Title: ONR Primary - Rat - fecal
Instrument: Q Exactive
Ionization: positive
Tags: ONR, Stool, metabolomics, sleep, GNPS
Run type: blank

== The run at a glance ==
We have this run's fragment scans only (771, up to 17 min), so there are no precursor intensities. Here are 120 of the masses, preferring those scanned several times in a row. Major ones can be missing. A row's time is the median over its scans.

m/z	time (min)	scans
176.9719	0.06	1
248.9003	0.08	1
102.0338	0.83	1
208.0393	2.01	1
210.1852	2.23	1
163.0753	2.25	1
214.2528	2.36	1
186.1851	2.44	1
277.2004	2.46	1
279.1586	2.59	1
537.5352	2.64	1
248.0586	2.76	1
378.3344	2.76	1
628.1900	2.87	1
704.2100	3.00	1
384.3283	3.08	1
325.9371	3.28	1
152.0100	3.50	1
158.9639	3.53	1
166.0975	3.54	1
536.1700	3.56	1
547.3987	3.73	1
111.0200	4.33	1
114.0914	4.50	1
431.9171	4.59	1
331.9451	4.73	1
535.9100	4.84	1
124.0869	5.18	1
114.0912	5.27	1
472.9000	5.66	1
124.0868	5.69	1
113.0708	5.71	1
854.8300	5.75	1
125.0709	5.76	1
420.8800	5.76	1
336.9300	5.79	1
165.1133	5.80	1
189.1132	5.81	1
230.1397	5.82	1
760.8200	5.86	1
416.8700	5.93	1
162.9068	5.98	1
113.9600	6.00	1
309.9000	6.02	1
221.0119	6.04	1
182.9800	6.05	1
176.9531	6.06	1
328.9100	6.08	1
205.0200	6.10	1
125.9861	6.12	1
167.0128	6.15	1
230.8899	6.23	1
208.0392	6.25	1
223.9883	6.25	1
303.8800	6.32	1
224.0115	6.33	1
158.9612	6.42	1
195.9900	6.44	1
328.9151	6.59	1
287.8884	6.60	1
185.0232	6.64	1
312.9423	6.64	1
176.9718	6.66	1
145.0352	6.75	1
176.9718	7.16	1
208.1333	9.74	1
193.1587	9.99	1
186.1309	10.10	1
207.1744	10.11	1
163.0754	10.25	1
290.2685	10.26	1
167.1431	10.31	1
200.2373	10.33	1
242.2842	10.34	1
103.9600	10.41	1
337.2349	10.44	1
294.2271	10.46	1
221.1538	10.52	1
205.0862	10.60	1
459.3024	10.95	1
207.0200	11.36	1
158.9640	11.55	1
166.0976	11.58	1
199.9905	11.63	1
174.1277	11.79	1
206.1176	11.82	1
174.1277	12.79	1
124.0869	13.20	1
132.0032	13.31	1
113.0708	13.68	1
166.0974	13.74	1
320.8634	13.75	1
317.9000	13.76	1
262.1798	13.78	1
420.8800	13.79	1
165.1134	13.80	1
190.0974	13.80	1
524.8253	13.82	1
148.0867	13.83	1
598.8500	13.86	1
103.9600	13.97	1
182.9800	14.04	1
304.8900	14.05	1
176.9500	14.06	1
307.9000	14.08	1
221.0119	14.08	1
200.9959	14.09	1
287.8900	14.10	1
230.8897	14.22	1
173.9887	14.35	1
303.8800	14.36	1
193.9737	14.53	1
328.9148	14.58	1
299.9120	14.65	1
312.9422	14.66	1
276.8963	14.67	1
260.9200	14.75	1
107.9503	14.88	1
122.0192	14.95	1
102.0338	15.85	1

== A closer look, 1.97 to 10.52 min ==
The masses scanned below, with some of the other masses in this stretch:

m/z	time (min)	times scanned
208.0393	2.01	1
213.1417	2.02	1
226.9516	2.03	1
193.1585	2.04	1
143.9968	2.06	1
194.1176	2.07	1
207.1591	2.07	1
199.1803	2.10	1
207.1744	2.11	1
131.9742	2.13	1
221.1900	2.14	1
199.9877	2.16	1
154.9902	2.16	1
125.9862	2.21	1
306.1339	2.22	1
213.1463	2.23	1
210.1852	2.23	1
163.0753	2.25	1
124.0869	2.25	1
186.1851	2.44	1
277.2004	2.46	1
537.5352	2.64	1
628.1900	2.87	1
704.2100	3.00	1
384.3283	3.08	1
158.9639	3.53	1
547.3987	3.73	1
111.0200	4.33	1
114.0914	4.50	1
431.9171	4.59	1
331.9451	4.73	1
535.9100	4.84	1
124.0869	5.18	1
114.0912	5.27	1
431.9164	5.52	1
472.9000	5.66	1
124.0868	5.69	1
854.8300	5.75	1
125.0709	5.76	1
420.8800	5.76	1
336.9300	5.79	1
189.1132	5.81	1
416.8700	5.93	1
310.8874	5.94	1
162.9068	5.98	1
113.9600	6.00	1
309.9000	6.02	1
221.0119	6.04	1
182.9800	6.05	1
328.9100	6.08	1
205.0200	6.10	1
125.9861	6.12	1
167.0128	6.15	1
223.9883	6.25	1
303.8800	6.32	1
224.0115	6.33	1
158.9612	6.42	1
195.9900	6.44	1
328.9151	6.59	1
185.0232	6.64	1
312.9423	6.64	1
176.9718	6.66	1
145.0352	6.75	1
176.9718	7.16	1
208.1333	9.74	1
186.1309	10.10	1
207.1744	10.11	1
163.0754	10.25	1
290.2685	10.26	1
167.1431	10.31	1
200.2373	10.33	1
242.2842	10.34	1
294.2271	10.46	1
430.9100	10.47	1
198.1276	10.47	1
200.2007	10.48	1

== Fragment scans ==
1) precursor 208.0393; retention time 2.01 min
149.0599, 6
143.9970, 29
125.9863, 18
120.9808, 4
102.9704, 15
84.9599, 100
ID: Likely calcium adduct ion: CaC7H10N3O2+. Confidence 0.80.

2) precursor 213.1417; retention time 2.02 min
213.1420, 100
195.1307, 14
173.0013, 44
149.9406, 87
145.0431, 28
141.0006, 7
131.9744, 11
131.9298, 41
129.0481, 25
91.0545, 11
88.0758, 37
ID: Mass differences fit H2O to 195.1307.

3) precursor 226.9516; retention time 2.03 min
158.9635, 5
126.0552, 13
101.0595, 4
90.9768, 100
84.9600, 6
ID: Reads as salt cluster ion. Confidence 0.80.

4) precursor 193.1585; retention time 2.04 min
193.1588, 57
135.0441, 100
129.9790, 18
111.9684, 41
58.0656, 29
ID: Composition C13H21O+; not identified further. This scan alone may not settle the call. Some main peaks are unassigned, so the spectrum may be mixed.

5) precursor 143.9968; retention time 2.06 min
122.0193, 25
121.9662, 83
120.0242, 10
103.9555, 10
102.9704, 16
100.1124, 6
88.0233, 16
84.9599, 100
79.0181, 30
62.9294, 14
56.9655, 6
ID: Reads as inorganic or metal-containing ion. This scan alone may not settle the call. Confidence 0.78.

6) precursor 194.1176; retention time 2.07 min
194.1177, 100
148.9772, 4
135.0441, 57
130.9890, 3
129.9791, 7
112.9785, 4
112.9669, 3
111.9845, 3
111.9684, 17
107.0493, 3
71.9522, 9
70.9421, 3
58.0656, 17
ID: Ion C11H16NO2+, likely [M]+ of C11H16NO2; structure open. Confidence 0.74.
Peaks:
  58.0656 = C3H8N+
  107.0493 = C7H7O+ (loss of C4H9NO)
  135.0441 = C8H7O2+ (loss of C3H9N)
  194.1177 = precursor
Candidates for C11H16NO2 [M]+, with the chance of each:
  (4-carboxyphenyl)methyl-trimethylazanium, C[N+](C)(C)Cc1ccc(C(=O)O)cc1 0.32
  none of these 0.68

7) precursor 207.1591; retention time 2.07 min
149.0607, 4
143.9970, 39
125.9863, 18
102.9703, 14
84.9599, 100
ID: Best ion formula, uncertain: C10H23O4+. This scan alone may not settle the call. Some main peaks are unassigned, so the spectrum may be mixed.

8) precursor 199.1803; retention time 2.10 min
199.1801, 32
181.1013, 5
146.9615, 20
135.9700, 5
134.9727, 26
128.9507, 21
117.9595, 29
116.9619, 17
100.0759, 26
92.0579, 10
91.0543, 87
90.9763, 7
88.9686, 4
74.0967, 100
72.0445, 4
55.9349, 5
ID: Ion C11H23N2O+, likely [M+H]+ of C11H22N2O; structure open. Confidence 0.90.
Peaks:
  72.0445 = C3H6NO+
  74.0967 = C4H12N+
  91.0543 = C7H7+
  100.0759 = C5H10NO+ (loss of C6H13N)
  199.1801 = precursor
Candidates for C11H22N2O [M+H]+, with the chance of each:
  3-cyclohexyl-1,1-diethylurea, CCN(CC)C(=O)NC1CCCCC1 0.20
  none of these 0.80

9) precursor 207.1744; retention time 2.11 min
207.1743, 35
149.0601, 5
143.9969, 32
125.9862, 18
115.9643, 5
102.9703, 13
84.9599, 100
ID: Best ion formula, uncertain: C14H23O+. The call may need more than this one scan. Some main peaks are unassigned, so the spectrum may be mixed.

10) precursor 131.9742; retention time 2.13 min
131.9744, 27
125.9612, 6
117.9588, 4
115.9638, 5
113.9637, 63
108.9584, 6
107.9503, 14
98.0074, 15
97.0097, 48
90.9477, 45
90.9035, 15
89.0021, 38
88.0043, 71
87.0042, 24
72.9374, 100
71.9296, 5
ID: Likely iron adduct ion: FeC2H6NO2+. Confidence 0.97.

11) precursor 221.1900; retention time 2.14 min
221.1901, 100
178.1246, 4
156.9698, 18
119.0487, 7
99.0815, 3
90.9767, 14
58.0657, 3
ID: Best ion formula, uncertain: C15H25O+. This scan alone may not settle the call.

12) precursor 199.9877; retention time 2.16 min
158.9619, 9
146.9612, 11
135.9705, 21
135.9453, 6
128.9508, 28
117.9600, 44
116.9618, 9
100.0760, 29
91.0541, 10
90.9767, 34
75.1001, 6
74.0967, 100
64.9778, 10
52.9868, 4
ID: Reads as inorganic or metal-containing ion. Confidence 0.80.

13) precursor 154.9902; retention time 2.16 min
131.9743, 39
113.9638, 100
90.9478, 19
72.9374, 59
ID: Reads as inorganic or metal-containing ion. Confidence 0.80.

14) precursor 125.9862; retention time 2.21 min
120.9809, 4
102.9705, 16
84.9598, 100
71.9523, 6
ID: Likely calcium adduct ion: CaC3H4NO2+. Confidence 0.65.

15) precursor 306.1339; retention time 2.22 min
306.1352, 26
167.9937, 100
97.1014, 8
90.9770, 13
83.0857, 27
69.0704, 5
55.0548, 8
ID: Best ion formula, uncertain: C17H24NS2+. Confidence 0.51.
Peaks:
  55.0548 = C4H7+
  69.0704 = C5H9+
  83.0857 = C6H11+
  97.1014 = C7H13+
  167.9937 = C7H6NS2+
  306.1352 = precursor

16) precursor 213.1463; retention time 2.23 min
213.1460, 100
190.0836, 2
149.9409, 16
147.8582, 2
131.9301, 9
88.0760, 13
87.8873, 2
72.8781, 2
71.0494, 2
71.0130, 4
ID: Reads as inorganic or metal-containing ion. This scan alone may not settle the call. Confidence 0.78.

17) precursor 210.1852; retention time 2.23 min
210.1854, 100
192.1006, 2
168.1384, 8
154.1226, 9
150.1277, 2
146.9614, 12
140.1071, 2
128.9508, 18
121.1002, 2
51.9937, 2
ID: Reads as inorganic or metal-containing ion. This scan alone may not settle the call. Confidence 0.78.

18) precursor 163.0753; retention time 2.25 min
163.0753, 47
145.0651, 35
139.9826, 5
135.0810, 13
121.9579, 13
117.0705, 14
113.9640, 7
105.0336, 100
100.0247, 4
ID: Ion C10H11O2+, likely [M+H]+ of C10H10O2; structure open. Confidence 0.76.
Peaks:
  105.0336 = C7H5O+ (loss of C3H6O)
  117.0705 = C9H9+ (loss of CH2O2)
  135.0810 = C9H11O+ (loss of CO)
  145.0651 = C10H9O+ (loss of H2O)
  163.0753 = precursor
Candidates for C10H10O2 [M+H]+, with the chance of each:
  Benzoylacetone, CC(=O)CC(=O)c1ccccc1 0.06
  4-oxo-4-phenylbutanal, O=CCCC(=O)c1ccccc1 0.03
  Allyl benzoate, C=CCOC(=O)c1ccccc1 0.03
  none of these 0.88

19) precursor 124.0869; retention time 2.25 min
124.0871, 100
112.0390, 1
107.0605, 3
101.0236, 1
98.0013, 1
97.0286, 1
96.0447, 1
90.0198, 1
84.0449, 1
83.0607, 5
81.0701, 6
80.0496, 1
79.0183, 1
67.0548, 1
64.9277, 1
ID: Composition C6H10N3+; not identified further.

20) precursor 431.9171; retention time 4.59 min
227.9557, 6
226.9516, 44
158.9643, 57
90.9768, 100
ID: Reads as inorganic or metal-containing ion. Confidence 0.80.

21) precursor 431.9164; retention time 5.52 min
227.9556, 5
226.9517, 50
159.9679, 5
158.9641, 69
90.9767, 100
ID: Reads as inorganic or metal-containing ion. Confidence 0.80.

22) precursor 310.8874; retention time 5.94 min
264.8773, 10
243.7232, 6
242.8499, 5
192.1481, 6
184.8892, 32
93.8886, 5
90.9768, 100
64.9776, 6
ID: Reads as inorganic or metal-containing ion. Confidence 0.80.

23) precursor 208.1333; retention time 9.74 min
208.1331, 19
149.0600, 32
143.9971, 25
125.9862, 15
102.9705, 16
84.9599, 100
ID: Best ion formula, uncertain: C12H18NO2+. Some main peaks are unassigned, so the spectrum may be mixed.

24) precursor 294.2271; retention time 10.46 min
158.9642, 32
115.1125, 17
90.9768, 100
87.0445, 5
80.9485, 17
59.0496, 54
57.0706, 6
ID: Best ion formula, uncertain: C14H32NO5+. Some main peaks are unassigned, so the spectrum may be mixed.

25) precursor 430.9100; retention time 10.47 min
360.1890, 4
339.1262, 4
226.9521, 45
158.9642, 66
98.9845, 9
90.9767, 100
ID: Reads as salt cluster ion. Confidence 0.80.

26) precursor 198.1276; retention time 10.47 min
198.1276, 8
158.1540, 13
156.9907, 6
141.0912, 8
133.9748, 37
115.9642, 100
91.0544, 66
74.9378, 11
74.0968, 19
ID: Composition C14H16N+; not identified further. Some main peaks are unassigned, so the spectrum may be mixed.

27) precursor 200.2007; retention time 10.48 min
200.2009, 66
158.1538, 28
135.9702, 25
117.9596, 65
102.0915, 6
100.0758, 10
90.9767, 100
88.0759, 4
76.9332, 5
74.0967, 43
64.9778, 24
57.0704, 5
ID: Ion C12H26NO+, likely [M+H]+ of C12H25NO; structure open. Some main peaks are unassigned, so the spectrum may be mixed.

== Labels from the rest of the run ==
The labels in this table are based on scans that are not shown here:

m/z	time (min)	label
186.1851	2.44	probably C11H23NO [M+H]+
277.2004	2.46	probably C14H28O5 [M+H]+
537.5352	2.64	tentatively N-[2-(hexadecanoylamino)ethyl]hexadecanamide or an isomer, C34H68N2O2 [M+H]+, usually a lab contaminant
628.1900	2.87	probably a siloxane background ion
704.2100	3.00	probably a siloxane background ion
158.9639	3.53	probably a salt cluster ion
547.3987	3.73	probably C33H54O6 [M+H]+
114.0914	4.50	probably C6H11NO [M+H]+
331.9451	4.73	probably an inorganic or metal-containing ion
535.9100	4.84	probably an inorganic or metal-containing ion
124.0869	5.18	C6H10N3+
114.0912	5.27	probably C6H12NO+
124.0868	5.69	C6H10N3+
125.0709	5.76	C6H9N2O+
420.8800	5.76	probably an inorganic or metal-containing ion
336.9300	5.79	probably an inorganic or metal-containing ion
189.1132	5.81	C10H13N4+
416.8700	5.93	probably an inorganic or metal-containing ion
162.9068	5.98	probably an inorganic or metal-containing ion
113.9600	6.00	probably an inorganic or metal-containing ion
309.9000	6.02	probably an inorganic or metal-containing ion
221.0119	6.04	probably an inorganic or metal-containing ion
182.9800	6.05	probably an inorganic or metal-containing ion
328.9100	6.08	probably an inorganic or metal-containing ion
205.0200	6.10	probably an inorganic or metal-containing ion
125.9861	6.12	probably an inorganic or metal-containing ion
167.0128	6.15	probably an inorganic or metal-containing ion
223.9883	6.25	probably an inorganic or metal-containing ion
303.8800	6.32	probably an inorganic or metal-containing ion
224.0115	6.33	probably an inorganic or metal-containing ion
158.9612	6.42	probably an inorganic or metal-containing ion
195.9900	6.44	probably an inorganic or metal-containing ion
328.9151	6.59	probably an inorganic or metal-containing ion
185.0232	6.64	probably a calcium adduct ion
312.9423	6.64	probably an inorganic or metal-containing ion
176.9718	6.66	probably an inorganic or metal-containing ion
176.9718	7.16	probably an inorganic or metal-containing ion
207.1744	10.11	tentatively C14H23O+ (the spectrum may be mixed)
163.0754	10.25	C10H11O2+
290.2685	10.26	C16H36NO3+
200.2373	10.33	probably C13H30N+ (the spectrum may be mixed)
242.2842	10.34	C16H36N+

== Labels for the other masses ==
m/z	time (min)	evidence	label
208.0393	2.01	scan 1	probably a calcium adduct ion
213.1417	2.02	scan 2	no label
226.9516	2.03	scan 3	probably a salt cluster ion
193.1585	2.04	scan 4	probably C13H21O+ (the spectrum may be mixed)
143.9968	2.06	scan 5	probably an inorganic or metal-containing ion
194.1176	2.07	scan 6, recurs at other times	probably C11H16NO2 [M]+ (perhaps background, or a peak's tail)
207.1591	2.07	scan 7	tentatively C10H23O4+ (the spectrum may be mixed)
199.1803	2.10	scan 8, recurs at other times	probably C11H22N2O [M+H]+ (perhaps background, or a peak's tail)
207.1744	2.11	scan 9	tentatively C14H23O+ (the spectrum may be mixed)
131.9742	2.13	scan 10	probably an iron adduct ion
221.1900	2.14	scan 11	tentatively C15H25O+
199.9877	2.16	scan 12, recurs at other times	probably an inorganic or metal-containing ion (perhaps background, or a peak's tail)
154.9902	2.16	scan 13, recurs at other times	probably an inorganic or metal-containing ion (perhaps background, or a peak's tail)
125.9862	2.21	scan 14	probably a calcium adduct ion
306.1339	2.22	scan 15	tentatively C17H24NS2+
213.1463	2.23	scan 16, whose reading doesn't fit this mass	no label
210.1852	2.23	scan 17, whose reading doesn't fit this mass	no label
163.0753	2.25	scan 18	probably C10H10O2 [M+H]+
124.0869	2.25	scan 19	probably C6H10N3+
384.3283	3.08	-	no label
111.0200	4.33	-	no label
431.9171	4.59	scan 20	probably an inorganic or metal-containing ion
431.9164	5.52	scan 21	probably an inorganic or metal-containing ion
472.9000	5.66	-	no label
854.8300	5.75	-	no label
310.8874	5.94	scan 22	probably an inorganic or metal-containing ion
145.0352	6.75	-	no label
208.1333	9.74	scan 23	tentatively C12H18NO2+ (the spectrum may be mixed)
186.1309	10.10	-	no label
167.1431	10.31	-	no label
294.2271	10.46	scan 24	tentatively C14H32NO5+ (the spectrum may be mixed)
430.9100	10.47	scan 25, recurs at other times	probably a salt cluster ion (perhaps background, or a peak's tail)
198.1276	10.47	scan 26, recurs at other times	probably C14H16N+ (the spectrum may be mixed) (perhaps background, or a peak's tail)
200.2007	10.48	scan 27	probably C12H25NO [M+H]+ (the spectrum may be mixed)